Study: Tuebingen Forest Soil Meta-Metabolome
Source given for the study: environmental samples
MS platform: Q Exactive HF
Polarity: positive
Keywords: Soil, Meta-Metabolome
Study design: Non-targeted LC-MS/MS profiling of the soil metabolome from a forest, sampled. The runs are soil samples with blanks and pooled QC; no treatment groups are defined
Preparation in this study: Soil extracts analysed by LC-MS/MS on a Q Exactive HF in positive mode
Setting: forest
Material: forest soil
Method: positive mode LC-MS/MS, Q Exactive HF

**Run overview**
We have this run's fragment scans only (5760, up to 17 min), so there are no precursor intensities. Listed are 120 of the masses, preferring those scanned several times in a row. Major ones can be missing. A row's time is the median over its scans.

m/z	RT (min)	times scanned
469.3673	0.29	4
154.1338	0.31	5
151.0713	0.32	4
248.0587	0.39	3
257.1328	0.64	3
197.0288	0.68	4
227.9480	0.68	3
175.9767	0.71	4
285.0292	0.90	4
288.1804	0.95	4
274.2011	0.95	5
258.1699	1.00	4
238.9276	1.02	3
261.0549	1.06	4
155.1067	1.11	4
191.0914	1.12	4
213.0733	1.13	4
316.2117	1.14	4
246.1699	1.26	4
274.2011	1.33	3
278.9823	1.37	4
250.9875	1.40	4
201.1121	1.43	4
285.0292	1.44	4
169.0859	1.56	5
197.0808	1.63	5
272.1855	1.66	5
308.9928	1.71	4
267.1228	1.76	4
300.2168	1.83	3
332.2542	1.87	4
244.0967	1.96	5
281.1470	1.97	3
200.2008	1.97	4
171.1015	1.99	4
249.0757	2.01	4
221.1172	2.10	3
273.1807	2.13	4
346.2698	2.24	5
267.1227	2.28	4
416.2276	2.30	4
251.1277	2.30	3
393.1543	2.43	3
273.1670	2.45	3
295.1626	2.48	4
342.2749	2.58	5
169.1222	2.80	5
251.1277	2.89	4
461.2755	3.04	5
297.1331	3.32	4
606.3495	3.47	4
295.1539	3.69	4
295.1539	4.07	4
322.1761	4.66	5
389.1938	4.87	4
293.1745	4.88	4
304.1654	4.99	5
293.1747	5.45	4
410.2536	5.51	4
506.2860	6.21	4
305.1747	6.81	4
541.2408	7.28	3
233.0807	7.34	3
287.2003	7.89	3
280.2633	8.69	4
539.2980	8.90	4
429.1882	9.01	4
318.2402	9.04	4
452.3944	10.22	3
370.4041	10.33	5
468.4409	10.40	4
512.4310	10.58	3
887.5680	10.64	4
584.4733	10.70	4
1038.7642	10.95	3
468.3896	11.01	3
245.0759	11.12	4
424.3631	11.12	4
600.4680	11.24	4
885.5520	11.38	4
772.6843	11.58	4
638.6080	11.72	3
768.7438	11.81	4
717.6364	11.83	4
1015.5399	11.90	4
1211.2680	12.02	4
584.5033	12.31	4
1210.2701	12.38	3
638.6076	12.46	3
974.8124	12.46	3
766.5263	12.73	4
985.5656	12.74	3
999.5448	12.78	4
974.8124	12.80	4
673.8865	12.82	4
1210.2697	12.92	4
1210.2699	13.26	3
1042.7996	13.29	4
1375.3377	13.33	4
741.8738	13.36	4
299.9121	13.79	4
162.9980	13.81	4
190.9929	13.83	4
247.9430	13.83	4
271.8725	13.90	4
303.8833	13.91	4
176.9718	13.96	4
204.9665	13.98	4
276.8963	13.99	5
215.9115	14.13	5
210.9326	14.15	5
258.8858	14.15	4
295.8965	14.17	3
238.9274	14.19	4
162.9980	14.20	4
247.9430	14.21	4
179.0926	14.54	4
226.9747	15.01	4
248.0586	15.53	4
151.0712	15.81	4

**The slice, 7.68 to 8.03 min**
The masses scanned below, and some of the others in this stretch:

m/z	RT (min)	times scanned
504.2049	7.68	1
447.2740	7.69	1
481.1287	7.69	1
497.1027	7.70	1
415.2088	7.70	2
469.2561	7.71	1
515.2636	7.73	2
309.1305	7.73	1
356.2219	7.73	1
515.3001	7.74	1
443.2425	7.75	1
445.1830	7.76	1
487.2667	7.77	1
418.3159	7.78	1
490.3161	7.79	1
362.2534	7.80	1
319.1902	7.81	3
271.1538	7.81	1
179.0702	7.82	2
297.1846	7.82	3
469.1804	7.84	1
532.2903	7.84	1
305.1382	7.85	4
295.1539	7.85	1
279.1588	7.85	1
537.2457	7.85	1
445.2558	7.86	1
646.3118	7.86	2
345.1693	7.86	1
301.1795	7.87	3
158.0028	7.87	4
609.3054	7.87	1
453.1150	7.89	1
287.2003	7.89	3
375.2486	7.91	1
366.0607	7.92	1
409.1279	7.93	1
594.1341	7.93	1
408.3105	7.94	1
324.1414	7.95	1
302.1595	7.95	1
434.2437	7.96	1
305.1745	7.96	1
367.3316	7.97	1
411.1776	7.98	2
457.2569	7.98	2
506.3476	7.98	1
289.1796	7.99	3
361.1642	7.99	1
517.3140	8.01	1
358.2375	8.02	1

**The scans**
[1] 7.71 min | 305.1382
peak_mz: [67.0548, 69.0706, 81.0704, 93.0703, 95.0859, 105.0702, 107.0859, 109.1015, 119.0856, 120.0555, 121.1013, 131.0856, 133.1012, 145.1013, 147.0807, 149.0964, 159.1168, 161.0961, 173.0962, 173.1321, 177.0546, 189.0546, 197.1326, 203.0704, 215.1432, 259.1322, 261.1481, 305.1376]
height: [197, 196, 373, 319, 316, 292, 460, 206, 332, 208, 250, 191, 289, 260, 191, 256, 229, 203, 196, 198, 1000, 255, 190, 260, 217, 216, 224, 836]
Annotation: Composition C17H21O5+; not identified further.
Peak assignments:
m/z 305.1376 precursor
m/z 261.1481 C16H21O3+ loss of CO2
m/z 215.1432 C15H19O+ loss of C2H2O4
m/z 203.0704 C12H11O3+
m/z 197.1326 C15H17+
m/z 189.0546 C11H9O3+
m/z 177.0546 C10H9O3+
m/z 173.1321 C13H17+
m/z 173.0962 C12H13O+
m/z 161.0961 C11H13O+
m/z 119.0856 C9H11+
m/z 109.1015 C8H13+
m/z 107.0859 C8H11+
m/z 105.0702 C8H9+
m/z 95.0859 C7H11+
m/z 93.0703 C7H9+
m/z 81.0704 C6H9+
m/z 69.0706 C5H9+
m/z 67.0548 C5H7+

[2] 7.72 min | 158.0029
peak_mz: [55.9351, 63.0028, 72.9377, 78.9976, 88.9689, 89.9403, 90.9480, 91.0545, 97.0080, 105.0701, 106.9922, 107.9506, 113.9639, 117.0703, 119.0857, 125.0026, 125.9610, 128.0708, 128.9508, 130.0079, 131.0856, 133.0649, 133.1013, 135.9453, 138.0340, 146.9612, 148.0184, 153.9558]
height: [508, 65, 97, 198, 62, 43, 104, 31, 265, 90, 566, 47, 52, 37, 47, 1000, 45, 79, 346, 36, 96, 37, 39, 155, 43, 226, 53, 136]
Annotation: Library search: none. No confident formula.

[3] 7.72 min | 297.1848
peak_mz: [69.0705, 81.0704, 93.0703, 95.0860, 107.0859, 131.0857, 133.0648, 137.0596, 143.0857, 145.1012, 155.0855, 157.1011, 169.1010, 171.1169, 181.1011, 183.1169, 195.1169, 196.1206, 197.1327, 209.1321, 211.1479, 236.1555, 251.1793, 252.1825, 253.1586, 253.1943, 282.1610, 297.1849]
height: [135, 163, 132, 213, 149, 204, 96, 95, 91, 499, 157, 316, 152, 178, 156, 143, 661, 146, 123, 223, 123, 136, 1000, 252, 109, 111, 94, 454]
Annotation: Composition C20H25O2+; not identified further.
Peak assignments:
m/z 297.1849 precursor
m/z 253.1586 C18H21O+ loss of C2H4O
m/z 251.1793 C19H23+ loss of CH2O2
m/z 211.1479 C16H19+ loss of C4H6O2
m/z 209.1321 C16H17+ loss of C4H8O2
m/z 197.1327 C15H17+
m/z 195.1169 C15H15+
m/z 183.1169 C14H15+
m/z 181.1011 C14H13+
m/z 171.1169 C13H15+
m/z 169.1010 C13H13+
m/z 157.1011 C12H13+
m/z 155.0855 C12H11+
m/z 143.0857 C11H11+
m/z 137.0596 C8H9O2+
m/z 133.0648 C9H9O+
m/z 107.0859 C8H11+
m/z 95.0860 C7H11+
m/z 93.0703 C7H9+
m/z 81.0704 C6H9+
m/z 69.0705 C5H9+

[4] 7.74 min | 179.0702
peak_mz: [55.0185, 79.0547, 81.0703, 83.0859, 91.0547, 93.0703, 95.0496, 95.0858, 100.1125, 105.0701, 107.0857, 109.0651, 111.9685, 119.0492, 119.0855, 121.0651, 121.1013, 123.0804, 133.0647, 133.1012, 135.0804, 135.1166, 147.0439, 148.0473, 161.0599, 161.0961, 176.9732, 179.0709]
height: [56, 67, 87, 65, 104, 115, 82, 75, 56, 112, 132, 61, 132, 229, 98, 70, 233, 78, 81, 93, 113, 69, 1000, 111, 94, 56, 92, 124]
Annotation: Composition C10H11O3+; not identified further.
Peak assignments:
m/z 179.0709 precursor
m/z 161.0599 C10H9O2+ loss of H2O
m/z 147.0439 C9H7O2+ loss of CH4O
m/z 133.0647 C9H9O+ loss of CH2O2
m/z 121.0651 C8H9O+ loss of C2H2O2
m/z 119.0492 C8H7O+ loss of C2H4O2
m/z 109.0651 C7H9O+ loss of C3H2O2
m/z 107.0857 C8H11+ loss of C2O3
m/z 105.0701 C8H9+ loss of C2H2O3
m/z 95.0858 C7H11+ loss of C3O3
m/z 95.0496 C6H7O+ loss of C4H4O2
m/z 93.0703 C7H9+ loss of C3H2O3
m/z 91.0547 C7H7+ loss of C3H4O3
m/z 81.0703 C6H9+ loss of C4H2O3
m/z 79.0547 C6H7+
m/z 55.0185 C3H3O+

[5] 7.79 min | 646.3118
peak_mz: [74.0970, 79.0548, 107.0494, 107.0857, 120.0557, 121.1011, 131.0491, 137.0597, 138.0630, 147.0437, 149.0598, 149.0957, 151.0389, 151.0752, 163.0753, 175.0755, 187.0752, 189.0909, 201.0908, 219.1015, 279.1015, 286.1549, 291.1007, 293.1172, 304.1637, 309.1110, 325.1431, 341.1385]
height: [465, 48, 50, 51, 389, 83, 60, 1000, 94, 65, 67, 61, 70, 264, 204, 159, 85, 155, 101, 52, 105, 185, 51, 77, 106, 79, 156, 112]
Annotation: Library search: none. Candidate ion formulas, none certain: C36H44N3O8+ 0.18. By mass alone: 151.0389 C8H7O3+, 131.0491 C9H7O+, 120.0557 C6H6N3+, 107.0857 C8H11+, 74.0970 C4H12N+.

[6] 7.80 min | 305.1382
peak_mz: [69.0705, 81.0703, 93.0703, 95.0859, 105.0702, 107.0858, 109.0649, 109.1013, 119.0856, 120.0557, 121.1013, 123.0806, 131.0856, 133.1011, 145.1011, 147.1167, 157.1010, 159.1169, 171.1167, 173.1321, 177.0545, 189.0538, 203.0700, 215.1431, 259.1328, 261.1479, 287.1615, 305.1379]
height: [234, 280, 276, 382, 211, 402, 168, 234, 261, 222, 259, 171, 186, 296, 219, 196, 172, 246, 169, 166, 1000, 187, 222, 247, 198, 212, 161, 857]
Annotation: Composition C17H21O5+; not identified further.
Peak assignments:
m/z 305.1379 precursor
m/z 259.1328 C16H19O3+ loss of CH2O2
m/z 215.1431 C15H19O+ loss of C2H2O4
m/z 203.0700 C12H11O3+
m/z 177.0545 C10H9O3+
m/z 173.1321 C13H17+
m/z 171.1167 C13H15+
m/z 157.1010 C12H13+
m/z 147.1167 C11H15+
m/z 119.0856 C9H11+
m/z 109.1013 C8H13+
m/z 109.0649 C7H9O+
m/z 107.0858 C8H11+
m/z 105.0702 C8H9+
m/z 95.0859 C7H11+
m/z 93.0703 C7H9+
m/z 81.0703 C6H9+
m/z 69.0705 C5H9+

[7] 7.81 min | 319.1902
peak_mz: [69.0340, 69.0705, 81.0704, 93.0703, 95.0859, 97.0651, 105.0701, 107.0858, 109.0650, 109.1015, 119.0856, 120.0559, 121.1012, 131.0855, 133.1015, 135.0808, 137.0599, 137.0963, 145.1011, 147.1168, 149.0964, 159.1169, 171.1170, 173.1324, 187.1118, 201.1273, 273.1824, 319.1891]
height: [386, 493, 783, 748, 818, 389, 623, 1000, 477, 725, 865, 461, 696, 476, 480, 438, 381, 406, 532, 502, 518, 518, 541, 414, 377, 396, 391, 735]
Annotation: Level 3: related to the [M+H]+ ion of 7-ethenyl-1,4a,7-trimethyl-6-oxo-2,3,4,8,8a,9,10,10a-octahydrophenanthrene-1-carboxylic acid, C=CC1(C)CC2CCC3C(C)(C(=O)O)CCCC3(C)C2=CC1=O, with +O -CH2 (+1.9793 Da). Ion C19H27O4+, neutral C19H26O4. The scaffold is a hypothesis.
Peak assignments:
m/z 319.1891 precursor
m/z 201.1273 C14H17O+
m/z 173.1324 C13H17+
m/z 171.1170 C13H15+
m/z 147.1168 C11H15+
m/z 137.0963 C9H13O+
m/z 137.0599 C8H9O2+
m/z 119.0856 C9H11+
m/z 109.1015 C8H13+
m/z 109.0650 C7H9O+
m/z 107.0858 C8H11+
m/z 105.0701 C8H9+
m/z 97.0651 C6H9O+
m/z 95.0859 C7H11+
m/z 93.0703 C7H9+
m/z 81.0704 C6H9+
m/z 69.0705 C5H9+
m/z 69.0340 C4H5O+

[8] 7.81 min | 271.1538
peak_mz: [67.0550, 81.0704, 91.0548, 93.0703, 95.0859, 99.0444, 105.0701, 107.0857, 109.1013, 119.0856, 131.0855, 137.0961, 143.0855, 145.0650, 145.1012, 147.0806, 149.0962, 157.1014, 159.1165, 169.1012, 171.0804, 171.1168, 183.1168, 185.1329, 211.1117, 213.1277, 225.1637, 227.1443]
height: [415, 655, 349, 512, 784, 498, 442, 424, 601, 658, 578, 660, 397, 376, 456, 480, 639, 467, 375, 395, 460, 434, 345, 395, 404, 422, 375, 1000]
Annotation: Best ion formula, uncertain: C14H23O5+.
Peak assignments:
m/z 171.1168 C13H15+
m/z 171.0804 C12H11O+
m/z 169.1012 C13H13+
m/z 157.1014 C12H13+
m/z 145.0650 C10H9O+
m/z 143.0855 C11H11+
m/z 137.0961 C9H13O+
m/z 119.0856 C9H11+
m/z 109.1013 C8H13+
m/z 107.0857 C8H11+
m/z 105.0701 C8H9+
m/z 99.0444 C5H7O2+
m/z 95.0859 C7H11+
m/z 93.0703 C7H9+
m/z 91.0548 C7H7+
m/z 81.0704 C6H9+
m/z 67.0550 C5H7+

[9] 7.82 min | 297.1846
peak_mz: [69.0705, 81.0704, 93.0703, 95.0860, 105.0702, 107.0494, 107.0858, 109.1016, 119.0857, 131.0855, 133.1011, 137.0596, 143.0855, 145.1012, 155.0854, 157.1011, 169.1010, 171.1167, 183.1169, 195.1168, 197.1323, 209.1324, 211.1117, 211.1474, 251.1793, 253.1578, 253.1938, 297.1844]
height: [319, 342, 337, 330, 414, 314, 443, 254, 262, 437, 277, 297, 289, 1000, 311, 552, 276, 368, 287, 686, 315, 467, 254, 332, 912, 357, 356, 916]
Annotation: Composition C20H25O2+; not identified further.
Peak assignments:
m/z 297.1844 precursor
m/z 251.1793 C19H23+ loss of CH2O2
m/z 211.1117 C15H15O+ loss of C5H10O
m/z 209.1324 C16H17+ loss of C4H8O2
m/z 197.1323 C15H17+
m/z 195.1168 C15H15+
m/z 183.1169 C14H15+
m/z 171.1167 C13H15+
m/z 169.1010 C13H13+
m/z 157.1011 C12H13+
m/z 155.0854 C12H11+
m/z 143.0855 C11H11+
m/z 137.0596 C8H9O2+
m/z 119.0857 C9H11+
m/z 109.1016 C8H13+
m/z 107.0858 C8H11+
m/z 107.0494 C7H7O+
m/z 105.0702 C8H9+
m/z 95.0860 C7H11+
m/z 93.0703 C7H9+
m/z 81.0704 C6H9+
m/z 69.0705 C5H9+

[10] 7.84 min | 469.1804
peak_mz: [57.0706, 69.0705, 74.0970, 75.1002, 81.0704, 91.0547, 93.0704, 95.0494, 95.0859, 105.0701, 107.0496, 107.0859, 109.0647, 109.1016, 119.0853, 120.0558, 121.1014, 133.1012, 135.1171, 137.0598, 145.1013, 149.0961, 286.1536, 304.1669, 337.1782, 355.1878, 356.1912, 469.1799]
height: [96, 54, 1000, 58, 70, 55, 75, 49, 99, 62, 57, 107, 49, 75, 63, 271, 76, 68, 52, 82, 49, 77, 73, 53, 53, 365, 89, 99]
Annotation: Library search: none. No confident formula. By mass alone: 135.1171 C10H15+, 120.0558 C6H6N3+, 109.1016 C8H13+, 107.0859 C8H11+, 107.0496 C7H7O+, 105.0701 C8H9+, 95.0859 C7H11+, 93.0704 C7H9+, 91.0547 C7H7+, 81.0704 C6H9+, 74.0970 C4H12N+, 69.0705 C5H9+.

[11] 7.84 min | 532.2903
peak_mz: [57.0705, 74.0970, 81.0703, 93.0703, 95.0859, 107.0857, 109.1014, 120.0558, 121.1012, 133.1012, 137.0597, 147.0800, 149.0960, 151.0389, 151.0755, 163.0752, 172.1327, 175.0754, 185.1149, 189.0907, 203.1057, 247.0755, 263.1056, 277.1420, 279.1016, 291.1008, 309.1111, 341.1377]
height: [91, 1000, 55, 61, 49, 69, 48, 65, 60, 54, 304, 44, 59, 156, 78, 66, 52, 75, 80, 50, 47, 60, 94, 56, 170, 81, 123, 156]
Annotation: Best ion formula, uncertain: C29H42NO8+.
Peak assignments:
m/z 279.1016 C18H15O3+
m/z 247.0755 C17H11O2+
m/z 189.0907 C12H13O2+
m/z 175.0754 C11H11O2+
m/z 172.1327 C9H18NO2+
m/z 163.0752 C10H11O2+
m/z 151.0755 C9H11O2+
m/z 151.0389 C8H7O3+
m/z 137.0597 C8H9O2+
m/z 109.1014 C8H13+
m/z 107.0857 C8H11+
m/z 95.0859 C7H11+
m/z 93.0703 C7H9+
m/z 81.0703 C6H9+
m/z 74.0970 C4H12N+
m/z 57.0705 C4H9+

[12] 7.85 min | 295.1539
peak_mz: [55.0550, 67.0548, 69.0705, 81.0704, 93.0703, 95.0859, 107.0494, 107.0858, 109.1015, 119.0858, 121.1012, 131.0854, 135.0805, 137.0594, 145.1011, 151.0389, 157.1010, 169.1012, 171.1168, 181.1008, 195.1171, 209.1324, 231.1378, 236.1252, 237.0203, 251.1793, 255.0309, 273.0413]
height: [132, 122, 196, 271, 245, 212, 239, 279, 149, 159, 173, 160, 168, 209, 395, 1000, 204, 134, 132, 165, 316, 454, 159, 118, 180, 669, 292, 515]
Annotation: Best ion formula, uncertain: C16H23O5+.
Peak assignments:
m/z 231.1378 C15H19O2+ loss of CH2O2 + H2O
m/z 195.1171 C15H15+
m/z 181.1008 C14H13+
m/z 171.1168 C13H15+
m/z 169.1012 C13H13+
m/z 157.1010 C12H13+
m/z 151.0389 C8H7O3+
m/z 137.0594 C8H9O2+
m/z 119.0858 C9H11+
m/z 109.1015 C8H13+
m/z 107.0858 C8H11+
m/z 107.0494 C7H7O+
m/z 95.0859 C7H11+
m/z 93.0703 C7H9+
m/z 81.0704 C6H9+
m/z 69.0705 C5H9+
m/z 67.0548 C5H7+
m/z 55.0550 C4H7+

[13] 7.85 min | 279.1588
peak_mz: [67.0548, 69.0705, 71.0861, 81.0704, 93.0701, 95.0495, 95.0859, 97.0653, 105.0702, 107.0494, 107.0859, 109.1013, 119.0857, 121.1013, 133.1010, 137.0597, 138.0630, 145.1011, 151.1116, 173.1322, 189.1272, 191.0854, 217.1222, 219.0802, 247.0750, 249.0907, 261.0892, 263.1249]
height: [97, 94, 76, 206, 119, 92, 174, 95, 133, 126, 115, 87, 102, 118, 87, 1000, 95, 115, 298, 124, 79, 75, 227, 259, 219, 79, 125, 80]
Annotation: C16H23O4+; most likely C16H22O4 as [M+H]+. No structure assigned.
Peak assignments:
m/z 217.1222 C14H17O2+ loss of C2H6O2
m/z 191.0854 C15H11+
m/z 189.1272 C13H17O+ loss of C3H6O3
m/z 173.1322 C13H17+
m/z 151.1116 C10H15O+
m/z 137.0597 C8H9O2+
m/z 119.0857 C9H11+
m/z 109.1013 C8H13+
m/z 107.0859 C8H11+
m/z 107.0494 C7H7O+
m/z 105.0702 C8H9+
m/z 97.0653 C6H9O+
m/z 95.0859 C7H11+
m/z 95.0495 C6H7O+
m/z 93.0701 C7H9+
m/z 81.0704 C6H9+
m/z 71.0861 C5H11+
m/z 69.0705 C5H9+
m/z 67.0548 C5H7+

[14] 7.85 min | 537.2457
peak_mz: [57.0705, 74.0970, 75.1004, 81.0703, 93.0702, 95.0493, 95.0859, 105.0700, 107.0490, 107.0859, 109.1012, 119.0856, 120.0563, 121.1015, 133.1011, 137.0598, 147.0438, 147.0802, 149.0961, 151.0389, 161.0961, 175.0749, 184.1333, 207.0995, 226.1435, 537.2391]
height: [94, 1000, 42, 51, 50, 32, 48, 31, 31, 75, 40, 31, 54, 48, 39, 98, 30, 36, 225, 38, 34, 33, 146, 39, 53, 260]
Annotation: Best ion formula, uncertain: C29H38NaO8+. Much of the strong signal is not assigned to this ion.

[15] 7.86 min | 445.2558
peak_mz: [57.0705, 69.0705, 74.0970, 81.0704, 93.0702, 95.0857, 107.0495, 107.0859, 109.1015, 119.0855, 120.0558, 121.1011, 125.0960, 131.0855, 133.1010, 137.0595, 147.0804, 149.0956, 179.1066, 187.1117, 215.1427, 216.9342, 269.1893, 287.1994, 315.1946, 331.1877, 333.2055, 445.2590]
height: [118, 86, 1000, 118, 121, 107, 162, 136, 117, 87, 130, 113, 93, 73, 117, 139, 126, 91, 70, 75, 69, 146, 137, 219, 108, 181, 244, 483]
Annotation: Best ion formula, uncertain: C24H38NaO6+.
Peak assignments:
m/z 445.2590 precursor
m/z 333.2055 C18H30NaO4+
m/z 331.1877 C18H28NaO4+
m/z 315.1946 C18H28NaO3+
m/z 287.1994 C17H28NaO2+
m/z 215.1427 C15H19O+
m/z 187.1117 C13H15O+
m/z 179.1066 C11H15O2+
m/z 137.0595 C8H9O2+
m/z 125.0960 C8H13O+
m/z 119.0855 C9H11+
m/z 109.1015 C8H13+
m/z 107.0859 C8H11+
m/z 107.0495 C7H7O+
m/z 95.0857 C7H11+
m/z 93.0702 C7H9+
m/z 81.0704 C6H9+
m/z 69.0705 C5H9+
m/z 57.0705 C4H9+

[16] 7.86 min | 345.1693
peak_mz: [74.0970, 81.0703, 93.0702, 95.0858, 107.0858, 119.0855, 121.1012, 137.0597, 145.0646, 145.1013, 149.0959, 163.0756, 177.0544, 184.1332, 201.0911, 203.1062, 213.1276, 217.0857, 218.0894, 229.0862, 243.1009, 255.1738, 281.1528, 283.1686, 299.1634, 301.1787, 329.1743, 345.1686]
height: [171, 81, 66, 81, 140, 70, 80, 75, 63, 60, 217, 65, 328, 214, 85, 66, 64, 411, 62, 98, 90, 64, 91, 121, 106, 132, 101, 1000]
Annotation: C20H25O5+; most likely C20H24O5 as [M+H]+. No structure assigned.
Peak assignments:
m/z 345.1686 precursor
m/z 229.0862 C14H13O3+
m/z 217.0857 C13H13O3+
m/z 213.1276 C15H17O+
m/z 203.1062 C13H15O2+
m/z 201.0911 C13H13O2+
m/z 177.0544 C10H9O3+
m/z 163.0756 C10H11O2+
m/z 145.0646 C10H9O+
m/z 137.0597 C8H9O2+
m/z 119.0855 C9H11+
m/z 107.0858 C8H11+
m/z 95.0858 C7H11+
m/z 93.0702 C7H9+
m/z 81.0703 C6H9+

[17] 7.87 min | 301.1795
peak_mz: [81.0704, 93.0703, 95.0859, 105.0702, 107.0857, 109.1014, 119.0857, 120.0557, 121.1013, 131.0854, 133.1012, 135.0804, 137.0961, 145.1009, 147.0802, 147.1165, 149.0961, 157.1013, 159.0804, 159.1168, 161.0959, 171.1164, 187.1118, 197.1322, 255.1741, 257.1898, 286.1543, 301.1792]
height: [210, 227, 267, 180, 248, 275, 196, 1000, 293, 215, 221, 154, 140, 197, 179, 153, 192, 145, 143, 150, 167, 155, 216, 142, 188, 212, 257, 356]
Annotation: Composition C19H25O3+; not identified further.
Peak assignments:
m/z 301.1792 precursor
m/z 257.1898 C18H25O+ loss of CO2
m/z 255.1741 C18H23O+ loss of CH2O2
m/z 197.1322 C15H17+
m/z 187.1118 C13H15O+
m/z 171.1164 C13H15+
m/z 161.0959 C11H13O+
m/z 159.0804 C11H11O+
m/z 157.1013 C12H13+
m/z 147.1165 C11H15+
m/z 137.0961 C9H13O+
m/z 119.0857 C9H11+
m/z 109.1014 C8H13+
m/z 107.0857 C8H11+
m/z 105.0702 C8H9+
m/z 95.0859 C7H11+
m/z 93.0703 C7H9+
m/z 81.0704 C6H9+

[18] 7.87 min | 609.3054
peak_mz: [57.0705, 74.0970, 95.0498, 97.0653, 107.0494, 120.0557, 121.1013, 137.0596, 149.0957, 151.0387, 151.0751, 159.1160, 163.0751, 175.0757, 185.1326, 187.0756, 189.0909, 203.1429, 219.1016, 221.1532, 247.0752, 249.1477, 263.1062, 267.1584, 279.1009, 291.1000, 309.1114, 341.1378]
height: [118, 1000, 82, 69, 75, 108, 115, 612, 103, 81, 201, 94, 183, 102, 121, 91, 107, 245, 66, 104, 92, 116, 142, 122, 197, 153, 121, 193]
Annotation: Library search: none. No confident formula. By mass alone: 120.0557 C6H6N3+, 107.0494 C7H7O+, 97.0653 C6H9O+, 95.0498 C6H7O+, 74.0970 C4H12N+, 57.0705 C4H9+.

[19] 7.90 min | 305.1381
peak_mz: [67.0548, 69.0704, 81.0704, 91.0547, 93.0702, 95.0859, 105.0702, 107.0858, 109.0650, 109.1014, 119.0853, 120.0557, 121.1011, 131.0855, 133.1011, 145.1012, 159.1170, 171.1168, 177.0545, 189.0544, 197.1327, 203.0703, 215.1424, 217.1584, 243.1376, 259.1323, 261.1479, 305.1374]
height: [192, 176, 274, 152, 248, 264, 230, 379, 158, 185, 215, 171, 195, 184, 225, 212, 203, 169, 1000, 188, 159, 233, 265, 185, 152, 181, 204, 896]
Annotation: Composition C17H21O5+; not identified further.
Peak assignments:
m/z 305.1374 precursor
m/z 243.1376 C16H19O2+ loss of CH2O3
m/z 217.1584 C15H21O+ loss of C2O4
m/z 203.0703 C12H11O3+
m/z 197.1327 C15H17+
m/z 189.0544 C11H9O3+
m/z 177.0545 C10H9O3+
m/z 171.1168 C13H15+
m/z 119.0853 C9H11+
m/z 109.1014 C8H13+
m/z 109.0650 C7H9O+
m/z 107.0858 C8H11+
m/z 105.0702 C8H9+
m/z 95.0859 C7H11+
m/z 93.0702 C7H9+
m/z 91.0547 C7H7+
m/z 81.0704 C6H9+
m/z 69.0704 C5H9+
m/z 67.0548 C5H7+

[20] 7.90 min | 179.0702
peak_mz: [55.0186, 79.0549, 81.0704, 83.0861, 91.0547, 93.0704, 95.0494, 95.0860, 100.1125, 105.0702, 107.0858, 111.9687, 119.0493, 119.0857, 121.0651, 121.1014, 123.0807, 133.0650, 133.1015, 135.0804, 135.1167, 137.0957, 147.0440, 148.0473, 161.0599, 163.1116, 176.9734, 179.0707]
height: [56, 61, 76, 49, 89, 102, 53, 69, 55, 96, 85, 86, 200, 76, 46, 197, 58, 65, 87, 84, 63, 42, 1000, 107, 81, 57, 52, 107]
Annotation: Composition C10H11O3+; not identified further.
Peak assignments:
m/z 179.0707 precursor
m/z 161.0599 C10H9O2+ loss of H2O
m/z 147.0440 C9H7O2+ loss of CH4O
m/z 133.0650 C9H9O+ loss of CH2O2
m/z 121.0651 C8H9O+ loss of C2H2O2
m/z 119.0493 C8H7O+ loss of C2H4O2
m/z 107.0858 C8H11+ loss of C2O3
m/z 105.0702 C8H9+ loss of C2H2O3
m/z 95.0860 C7H11+ loss of C3O3
m/z 95.0494 C6H7O+ loss of C4H4O2
m/z 93.0704 C7H9+ loss of C3H2O3
m/z 91.0547 C7H7+ loss of C3H4O3
m/z 81.0704 C6H9+ loss of C4H2O3
m/z 79.0549 C6H7+
m/z 55.0186 C3H3O+

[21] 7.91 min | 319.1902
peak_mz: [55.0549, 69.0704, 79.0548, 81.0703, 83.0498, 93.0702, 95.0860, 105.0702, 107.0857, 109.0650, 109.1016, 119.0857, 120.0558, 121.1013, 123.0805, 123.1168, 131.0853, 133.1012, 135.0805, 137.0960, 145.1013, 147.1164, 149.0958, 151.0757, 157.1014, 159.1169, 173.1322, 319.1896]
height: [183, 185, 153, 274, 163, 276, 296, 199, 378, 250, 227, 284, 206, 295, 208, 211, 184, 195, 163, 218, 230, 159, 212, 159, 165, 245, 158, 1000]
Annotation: Composition C19H27O4+; not identified further.
Peak assignments:
m/z 319.1896 precursor
m/z 173.1322 C13H17+
m/z 157.1014 C12H13+
m/z 151.0757 C9H11O2+
m/z 147.1164 C11H15+
m/z 137.0960 C9H13O+
m/z 123.1168 C9H15+
m/z 119.0857 C9H11+
m/z 109.1016 C8H13+
m/z 109.0650 C7H9O+
m/z 107.0857 C8H11+
m/z 105.0702 C8H9+
m/z 95.0860 C7H11+
m/z 93.0702 C7H9+
m/z 83.0498 C5H7O+
m/z 81.0703 C6H9+
m/z 79.0548 C6H7+
m/z 69.0704 C5H9+
m/z 55.0549 C4H7+

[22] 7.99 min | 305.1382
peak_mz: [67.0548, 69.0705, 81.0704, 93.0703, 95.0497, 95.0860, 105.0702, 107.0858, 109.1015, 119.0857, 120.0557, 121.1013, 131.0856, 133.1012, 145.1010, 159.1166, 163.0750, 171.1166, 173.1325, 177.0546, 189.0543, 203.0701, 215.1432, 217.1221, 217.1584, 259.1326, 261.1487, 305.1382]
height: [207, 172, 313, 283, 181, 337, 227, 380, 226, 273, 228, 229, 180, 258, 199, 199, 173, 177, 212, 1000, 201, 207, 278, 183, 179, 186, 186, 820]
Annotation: Composition C17H21O5+; not identified further.
Peak assignments:
m/z 305.1382 precursor
m/z 261.1487 C16H21O3+ loss of CO2
m/z 259.1326 C16H19O3+ loss of CH2O2
m/z 217.1584 C15H21O+ loss of C2O4
m/z 217.1221 C14H17O2+ loss of C3H4O3
m/z 215.1432 C15H19O+ loss of C2H2O4
m/z 203.0701 C12H11O3+
m/z 189.0543 C11H9O3+
m/z 177.0546 C10H9O3+
m/z 173.1325 C13H17+
m/z 171.1166 C13H15+
m/z 163.0750 C10H11O2+
m/z 119.0857 C9H11+
m/z 109.1015 C8H13+
m/z 107.0858 C8H11+
m/z 105.0702 C8H9+
m/z 95.0860 C7H11+
m/z 95.0497 C6H7O+
m/z 93.0703 C7H9+
m/z 81.0704 C6H9+
m/z 69.0705 C5H9+
m/z 67.0548 C5H7+

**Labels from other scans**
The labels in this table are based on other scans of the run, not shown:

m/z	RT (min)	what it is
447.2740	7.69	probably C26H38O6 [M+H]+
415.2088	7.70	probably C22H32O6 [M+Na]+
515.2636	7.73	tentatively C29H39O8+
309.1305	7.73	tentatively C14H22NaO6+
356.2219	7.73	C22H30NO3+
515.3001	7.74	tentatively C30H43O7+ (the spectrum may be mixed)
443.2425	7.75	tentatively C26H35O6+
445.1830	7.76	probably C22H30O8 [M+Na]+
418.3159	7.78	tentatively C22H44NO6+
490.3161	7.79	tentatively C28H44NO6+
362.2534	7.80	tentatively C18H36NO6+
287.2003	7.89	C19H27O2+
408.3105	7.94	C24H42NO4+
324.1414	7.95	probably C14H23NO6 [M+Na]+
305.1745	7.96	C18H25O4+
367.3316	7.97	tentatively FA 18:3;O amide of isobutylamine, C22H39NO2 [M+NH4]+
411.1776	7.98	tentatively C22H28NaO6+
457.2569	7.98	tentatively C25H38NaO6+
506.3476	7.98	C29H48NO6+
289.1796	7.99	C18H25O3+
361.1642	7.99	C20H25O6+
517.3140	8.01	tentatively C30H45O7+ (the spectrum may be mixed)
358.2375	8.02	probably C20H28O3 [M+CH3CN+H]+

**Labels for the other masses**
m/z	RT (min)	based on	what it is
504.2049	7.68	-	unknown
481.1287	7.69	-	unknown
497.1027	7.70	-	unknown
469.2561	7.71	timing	probably [M+Na]+ of the molecule that gives 447.2740 (C26H38O6)
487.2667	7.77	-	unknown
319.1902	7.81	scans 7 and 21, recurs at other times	probably C19H26O4 [M+H]+ (perhaps background, or a peak's tail)
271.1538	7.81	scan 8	tentatively C14H23O5+
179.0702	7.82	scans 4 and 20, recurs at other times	C10H11O3+ (perhaps background, or a peak's tail)
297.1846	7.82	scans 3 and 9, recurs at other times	C20H25O2+ (perhaps background, or a peak's tail)
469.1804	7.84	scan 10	unknown
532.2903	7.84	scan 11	tentatively C29H42NO8+
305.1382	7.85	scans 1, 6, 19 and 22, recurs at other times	C17H21O5+ (perhaps background, or a peak's tail)
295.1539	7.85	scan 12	tentatively C16H23O5+
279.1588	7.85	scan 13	probably C16H22O4 [M+H]+
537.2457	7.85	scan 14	tentatively C29H38NaO8+ (the spectrum may be mixed)
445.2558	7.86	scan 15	tentatively C24H38NaO6+
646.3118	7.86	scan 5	unknown
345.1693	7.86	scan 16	probably C20H24O5 [M+H]+
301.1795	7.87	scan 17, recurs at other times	C19H25O3+ (perhaps background, or a peak's tail)
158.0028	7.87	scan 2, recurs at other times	unknown (perhaps background, or a peak's tail)
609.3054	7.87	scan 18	unknown
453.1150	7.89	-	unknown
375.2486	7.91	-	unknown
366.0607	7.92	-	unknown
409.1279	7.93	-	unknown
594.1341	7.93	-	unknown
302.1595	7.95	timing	probably [M+H]+ of the molecule that gives 324.1414 (C14H23NO6)
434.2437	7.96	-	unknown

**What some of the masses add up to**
- At 7.69 min, 2 masses probably come from one molecule, C26H38O6: 447.2740 [M+H]+ and 469.2561 [M+Na]+.
- At 7.95 min, 2 masses probably come from one molecule, C14H23NO6: 324.1414 [M+Na]+ and 302.1595 [M+H]+.